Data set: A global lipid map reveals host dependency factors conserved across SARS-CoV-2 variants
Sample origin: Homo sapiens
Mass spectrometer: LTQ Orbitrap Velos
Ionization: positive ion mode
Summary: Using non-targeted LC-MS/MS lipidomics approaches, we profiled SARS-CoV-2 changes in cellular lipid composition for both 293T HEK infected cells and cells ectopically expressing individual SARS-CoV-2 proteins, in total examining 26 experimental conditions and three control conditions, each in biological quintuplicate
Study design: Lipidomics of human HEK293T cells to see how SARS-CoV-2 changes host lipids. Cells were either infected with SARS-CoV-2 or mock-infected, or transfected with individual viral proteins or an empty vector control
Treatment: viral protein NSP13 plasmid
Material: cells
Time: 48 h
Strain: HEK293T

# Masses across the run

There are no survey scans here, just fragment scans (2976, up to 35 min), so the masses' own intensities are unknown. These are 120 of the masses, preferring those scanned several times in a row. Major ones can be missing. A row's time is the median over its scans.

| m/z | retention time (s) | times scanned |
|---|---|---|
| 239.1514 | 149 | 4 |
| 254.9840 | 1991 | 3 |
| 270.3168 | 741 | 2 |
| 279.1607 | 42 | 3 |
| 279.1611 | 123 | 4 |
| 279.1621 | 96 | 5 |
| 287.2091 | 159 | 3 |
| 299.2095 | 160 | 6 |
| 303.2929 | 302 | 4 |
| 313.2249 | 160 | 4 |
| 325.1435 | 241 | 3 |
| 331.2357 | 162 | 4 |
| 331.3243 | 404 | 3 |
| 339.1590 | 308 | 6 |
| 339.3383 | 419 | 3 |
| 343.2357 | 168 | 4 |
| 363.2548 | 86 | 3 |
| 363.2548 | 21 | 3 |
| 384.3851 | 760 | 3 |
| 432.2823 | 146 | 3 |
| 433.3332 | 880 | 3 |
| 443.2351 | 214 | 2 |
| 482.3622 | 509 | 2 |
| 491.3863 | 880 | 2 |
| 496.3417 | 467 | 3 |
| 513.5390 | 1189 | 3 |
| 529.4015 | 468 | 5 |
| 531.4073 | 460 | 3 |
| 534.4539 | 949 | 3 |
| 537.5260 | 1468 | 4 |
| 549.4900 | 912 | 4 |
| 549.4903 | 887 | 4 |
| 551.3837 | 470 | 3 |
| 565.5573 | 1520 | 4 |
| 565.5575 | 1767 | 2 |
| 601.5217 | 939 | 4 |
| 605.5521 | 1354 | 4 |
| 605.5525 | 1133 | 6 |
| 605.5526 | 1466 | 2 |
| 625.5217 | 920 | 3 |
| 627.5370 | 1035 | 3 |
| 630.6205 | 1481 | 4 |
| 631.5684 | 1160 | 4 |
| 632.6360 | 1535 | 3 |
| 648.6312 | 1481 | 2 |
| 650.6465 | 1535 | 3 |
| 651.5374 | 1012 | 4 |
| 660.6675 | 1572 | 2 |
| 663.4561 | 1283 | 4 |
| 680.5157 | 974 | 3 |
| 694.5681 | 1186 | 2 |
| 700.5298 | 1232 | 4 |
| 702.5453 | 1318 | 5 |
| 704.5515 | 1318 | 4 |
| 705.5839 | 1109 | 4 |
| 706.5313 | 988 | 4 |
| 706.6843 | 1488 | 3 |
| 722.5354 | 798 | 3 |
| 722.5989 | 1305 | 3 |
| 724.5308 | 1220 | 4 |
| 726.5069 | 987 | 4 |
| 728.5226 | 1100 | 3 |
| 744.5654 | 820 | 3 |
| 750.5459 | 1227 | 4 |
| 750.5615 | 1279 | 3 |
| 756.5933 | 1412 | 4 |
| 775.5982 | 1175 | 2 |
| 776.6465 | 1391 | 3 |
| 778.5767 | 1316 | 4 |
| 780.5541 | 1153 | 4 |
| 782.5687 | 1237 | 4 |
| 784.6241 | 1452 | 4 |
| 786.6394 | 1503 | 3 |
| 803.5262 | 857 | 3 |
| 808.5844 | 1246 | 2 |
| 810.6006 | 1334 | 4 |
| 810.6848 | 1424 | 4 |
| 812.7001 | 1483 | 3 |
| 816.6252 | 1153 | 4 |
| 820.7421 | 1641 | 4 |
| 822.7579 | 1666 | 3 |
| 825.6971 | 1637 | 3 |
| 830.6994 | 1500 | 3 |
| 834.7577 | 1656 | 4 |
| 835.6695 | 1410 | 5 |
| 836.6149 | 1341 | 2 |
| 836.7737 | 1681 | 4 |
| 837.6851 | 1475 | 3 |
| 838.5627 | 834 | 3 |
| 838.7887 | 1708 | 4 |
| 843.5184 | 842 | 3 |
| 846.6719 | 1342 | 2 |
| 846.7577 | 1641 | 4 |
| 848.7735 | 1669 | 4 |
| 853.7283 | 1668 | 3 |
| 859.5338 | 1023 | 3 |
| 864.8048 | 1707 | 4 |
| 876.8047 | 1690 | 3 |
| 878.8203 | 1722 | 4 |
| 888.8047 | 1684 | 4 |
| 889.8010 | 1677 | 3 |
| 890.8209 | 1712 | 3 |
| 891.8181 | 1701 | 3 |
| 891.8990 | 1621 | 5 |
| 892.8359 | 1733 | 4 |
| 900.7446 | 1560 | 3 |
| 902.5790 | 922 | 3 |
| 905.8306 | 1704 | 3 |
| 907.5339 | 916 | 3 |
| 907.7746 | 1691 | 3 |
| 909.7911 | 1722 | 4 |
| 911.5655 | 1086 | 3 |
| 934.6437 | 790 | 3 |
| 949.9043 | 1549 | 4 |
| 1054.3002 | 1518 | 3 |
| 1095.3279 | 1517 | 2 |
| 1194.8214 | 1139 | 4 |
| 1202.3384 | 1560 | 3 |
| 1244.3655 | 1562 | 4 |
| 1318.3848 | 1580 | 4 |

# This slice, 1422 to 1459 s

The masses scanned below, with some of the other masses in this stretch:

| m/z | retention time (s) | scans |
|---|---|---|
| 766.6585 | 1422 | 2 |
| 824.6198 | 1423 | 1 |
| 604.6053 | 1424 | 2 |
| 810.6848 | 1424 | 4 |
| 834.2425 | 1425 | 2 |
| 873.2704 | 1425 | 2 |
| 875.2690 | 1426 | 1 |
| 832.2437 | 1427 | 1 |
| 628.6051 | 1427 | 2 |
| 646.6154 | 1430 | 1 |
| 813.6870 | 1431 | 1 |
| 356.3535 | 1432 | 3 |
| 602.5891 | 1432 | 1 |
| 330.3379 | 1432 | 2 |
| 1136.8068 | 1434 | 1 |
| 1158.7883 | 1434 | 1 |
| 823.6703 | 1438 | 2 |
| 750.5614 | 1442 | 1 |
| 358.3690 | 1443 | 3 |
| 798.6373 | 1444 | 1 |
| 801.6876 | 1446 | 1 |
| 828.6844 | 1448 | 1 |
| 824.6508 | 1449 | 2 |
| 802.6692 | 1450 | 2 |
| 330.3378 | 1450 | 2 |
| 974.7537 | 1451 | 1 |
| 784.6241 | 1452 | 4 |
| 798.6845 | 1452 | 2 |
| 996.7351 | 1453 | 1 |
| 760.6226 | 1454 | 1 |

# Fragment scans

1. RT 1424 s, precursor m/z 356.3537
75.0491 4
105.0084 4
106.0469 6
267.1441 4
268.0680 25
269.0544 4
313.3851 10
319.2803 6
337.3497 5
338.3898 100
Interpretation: Composition C22H46NO2+; not identified further. Much of the strong signal is not assigned to this ion.

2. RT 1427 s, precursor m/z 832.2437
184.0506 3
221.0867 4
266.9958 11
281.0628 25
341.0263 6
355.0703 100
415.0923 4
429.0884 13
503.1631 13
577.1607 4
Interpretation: Reads as siloxane background ion. This scan alone may not settle the call. Confidence 0.93.

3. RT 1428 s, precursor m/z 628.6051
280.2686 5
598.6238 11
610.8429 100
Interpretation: Composition C42H78NO2+; not identified further. This scan alone may not settle the call. Much of the strong signal is not assigned to this ion.

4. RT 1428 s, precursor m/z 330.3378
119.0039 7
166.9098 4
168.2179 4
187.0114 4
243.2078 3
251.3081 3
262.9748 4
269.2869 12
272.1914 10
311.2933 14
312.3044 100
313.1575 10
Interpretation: Composition C20H44NO2+; not identified further. Confidence 0.94.

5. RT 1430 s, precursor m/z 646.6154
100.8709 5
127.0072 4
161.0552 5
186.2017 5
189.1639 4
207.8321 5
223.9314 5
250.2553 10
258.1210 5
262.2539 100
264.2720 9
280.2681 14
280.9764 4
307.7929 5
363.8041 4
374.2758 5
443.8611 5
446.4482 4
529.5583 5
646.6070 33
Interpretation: Ion C42H80NO3+, likely [M+H]+ of C42H79NO3; structure open. This scan alone may not settle the call. Confidence 0.88.
Peak assignments:
- 189.1639: C14H21+
- 262.2539: C18H32N+

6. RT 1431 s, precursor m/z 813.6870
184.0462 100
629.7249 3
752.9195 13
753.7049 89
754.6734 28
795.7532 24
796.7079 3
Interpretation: Tentative composition C47H94N2O6P+. This scan alone may not settle the call.

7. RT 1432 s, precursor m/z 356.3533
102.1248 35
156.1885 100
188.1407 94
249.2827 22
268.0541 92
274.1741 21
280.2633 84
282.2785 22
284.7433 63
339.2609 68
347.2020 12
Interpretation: Composition C22H46NO2+; not identified further.

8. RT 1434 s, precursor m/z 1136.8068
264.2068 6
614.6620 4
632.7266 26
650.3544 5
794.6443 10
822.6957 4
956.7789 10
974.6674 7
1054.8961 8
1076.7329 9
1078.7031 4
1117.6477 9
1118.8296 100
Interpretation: Tentative composition C60H114NO18+. This scan alone may not settle the call. Much of the strong signal is not assigned to this ion.

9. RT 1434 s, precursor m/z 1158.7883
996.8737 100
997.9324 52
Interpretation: Tentative composition C60H113NNaO18+. This ion alone may not settle the call.

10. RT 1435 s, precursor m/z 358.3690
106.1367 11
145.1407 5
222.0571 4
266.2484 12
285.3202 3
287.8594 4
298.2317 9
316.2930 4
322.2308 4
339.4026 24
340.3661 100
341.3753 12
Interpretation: Composition C22H48NO2+; not identified further. This scan alone may not settle the call. Much of the strong signal is not assigned to this ion.

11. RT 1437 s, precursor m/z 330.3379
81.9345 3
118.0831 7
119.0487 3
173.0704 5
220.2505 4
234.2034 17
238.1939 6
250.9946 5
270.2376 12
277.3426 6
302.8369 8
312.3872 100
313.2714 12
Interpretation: Tentative composition C20H44NO2+. Much of the strong signal is not assigned to this ion.

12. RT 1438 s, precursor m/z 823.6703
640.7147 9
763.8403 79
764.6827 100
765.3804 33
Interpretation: Composition C46H93N2NaO6P+; not identified further. This scan alone may not settle the call. Much of the strong signal is not assigned to this ion.

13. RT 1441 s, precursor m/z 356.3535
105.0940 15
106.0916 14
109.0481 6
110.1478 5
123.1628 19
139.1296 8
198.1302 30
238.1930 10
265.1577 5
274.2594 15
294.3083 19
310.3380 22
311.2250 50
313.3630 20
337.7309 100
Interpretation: Composition C22H46NO2+; not identified further. Much of the strong signal is not assigned to this ion.

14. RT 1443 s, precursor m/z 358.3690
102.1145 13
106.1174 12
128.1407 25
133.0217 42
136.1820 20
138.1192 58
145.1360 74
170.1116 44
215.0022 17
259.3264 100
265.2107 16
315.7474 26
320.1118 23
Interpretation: Tentative composition C22H48NO2+.

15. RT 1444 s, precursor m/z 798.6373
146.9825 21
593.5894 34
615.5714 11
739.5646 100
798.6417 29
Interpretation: Likely the lipid PC O-36:0 (C44H90NO7P, [M+Na]+). Confidence 0.76.
Peak assignments:
- 146.9825: C2H5NaO4P+
- 593.5894: C39H77O3+
- 739.5646: C41H81NaO7P+ loss of C3H9N
- 798.6417: precursor

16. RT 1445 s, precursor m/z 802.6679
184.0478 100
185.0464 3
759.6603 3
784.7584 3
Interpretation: Tentative composition C46H93NO7P+. This scan alone may not settle the call.

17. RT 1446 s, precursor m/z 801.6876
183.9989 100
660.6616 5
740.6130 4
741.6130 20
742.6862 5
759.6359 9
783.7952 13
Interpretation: Tentative composition C46H94N2O6P+.

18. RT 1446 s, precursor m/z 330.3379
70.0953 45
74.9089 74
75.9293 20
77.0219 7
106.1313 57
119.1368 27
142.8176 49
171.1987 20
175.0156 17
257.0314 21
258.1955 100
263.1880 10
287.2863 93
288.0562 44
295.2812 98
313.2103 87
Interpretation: Tentative composition C20H44NO2+. Much of the strong signal is not assigned to this ion.

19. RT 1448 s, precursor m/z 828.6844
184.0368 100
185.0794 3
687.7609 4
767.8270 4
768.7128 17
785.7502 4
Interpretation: Tentative composition C48H95NO7P+. This scan alone may not settle the call. Confidence 0.64.
Peak assignments:
- 184.0368: C4H11NO5P+

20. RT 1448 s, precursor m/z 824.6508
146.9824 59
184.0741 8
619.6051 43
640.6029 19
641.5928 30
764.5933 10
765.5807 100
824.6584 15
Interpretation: Tentative composition C46H92NNaO7P+. Confidence 0.64.
Peak assignments:
- 146.9824: C2H5NaO4P+
- 619.6051: C41H79O3+
- 764.5933: C43H84NNaO6P+ loss of C3H8O
- 765.5807: C43H83NaO7P+ loss of C3H9N
- 824.6584: precursor

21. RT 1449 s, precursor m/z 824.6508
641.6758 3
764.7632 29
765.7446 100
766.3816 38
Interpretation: Tentative composition C46H92NNaO7P+. This ion alone may not settle the call. Much of the strong signal is not assigned to this ion.

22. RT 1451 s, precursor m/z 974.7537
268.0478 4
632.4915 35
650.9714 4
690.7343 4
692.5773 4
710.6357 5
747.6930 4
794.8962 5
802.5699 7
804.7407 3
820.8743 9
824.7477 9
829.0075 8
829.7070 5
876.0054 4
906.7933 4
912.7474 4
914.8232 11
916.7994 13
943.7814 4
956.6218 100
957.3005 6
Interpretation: Tentative composition C54H104NO13+. This scan alone may not settle the call. Much of the strong signal is not assigned to this ion.

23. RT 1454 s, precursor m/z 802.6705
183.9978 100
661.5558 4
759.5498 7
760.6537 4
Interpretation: Composition C46H93NO7P+; not identified further. This scan alone may not settle the call.

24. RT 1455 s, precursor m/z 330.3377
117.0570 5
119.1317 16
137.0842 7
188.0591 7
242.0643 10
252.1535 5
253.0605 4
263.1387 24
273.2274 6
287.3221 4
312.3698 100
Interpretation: Tentative composition C20H44NO2+. Much of the strong signal is not assigned to this ion.

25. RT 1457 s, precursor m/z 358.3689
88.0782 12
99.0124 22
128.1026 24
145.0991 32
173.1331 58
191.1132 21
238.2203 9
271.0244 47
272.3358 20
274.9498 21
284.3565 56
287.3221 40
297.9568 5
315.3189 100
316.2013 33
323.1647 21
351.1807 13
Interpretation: Tentative composition C22H48NO2+.

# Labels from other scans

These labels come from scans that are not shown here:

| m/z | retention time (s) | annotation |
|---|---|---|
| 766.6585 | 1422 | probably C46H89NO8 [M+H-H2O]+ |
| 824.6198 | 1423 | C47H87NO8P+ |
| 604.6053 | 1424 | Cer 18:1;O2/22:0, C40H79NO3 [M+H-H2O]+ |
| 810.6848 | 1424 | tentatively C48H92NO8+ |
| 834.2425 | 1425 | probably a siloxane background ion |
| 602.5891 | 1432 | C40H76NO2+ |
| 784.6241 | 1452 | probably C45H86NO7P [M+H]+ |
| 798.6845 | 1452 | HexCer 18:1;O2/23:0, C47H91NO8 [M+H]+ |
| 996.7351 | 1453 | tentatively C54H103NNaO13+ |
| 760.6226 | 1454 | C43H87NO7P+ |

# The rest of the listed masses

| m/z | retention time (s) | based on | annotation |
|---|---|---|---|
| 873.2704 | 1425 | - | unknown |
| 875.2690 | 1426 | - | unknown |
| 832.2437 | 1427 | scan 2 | probably a siloxane background ion |
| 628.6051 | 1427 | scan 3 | probably C42H78NO2+ (the spectrum may be mixed) |
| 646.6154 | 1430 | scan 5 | probably C42H79NO3 [M+H]+ |
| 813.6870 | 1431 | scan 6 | tentatively C47H94N2O6P+ |
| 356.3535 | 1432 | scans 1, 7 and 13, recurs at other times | probably C22H46NO2+ (the spectrum may be mixed) (perhaps background, or a peak's tail) |
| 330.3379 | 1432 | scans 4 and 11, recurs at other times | C20H44NO2+ (perhaps background, or a peak's tail) |
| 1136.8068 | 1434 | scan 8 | tentatively C60H114NO18+ (the spectrum may be mixed) |
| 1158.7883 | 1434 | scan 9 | tentatively C60H113NNaO18+ |
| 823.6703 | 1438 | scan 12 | probably C46H93N2NaO6P+ (the spectrum may be mixed) |
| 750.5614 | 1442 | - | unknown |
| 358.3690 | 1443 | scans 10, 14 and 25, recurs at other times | probably C22H48NO2+ (the spectrum may be mixed) (perhaps background, or a peak's tail) |
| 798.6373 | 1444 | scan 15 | likely PC O-36:0, C44H90NO7P [M+Na]+ |
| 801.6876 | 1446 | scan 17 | tentatively C46H94N2O6P+ |
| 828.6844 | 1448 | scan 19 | tentatively C48H95NO7P+ |
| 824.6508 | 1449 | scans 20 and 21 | tentatively C46H92NNaO7P+ |
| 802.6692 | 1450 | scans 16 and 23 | tentatively C46H93NO7P+ |
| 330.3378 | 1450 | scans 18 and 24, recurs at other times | tentatively C20H44NO2+ (the spectrum may be mixed) (perhaps background, or a peak's tail) |
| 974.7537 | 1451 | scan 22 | tentatively C54H104NO13+ (the spectrum may be mixed) |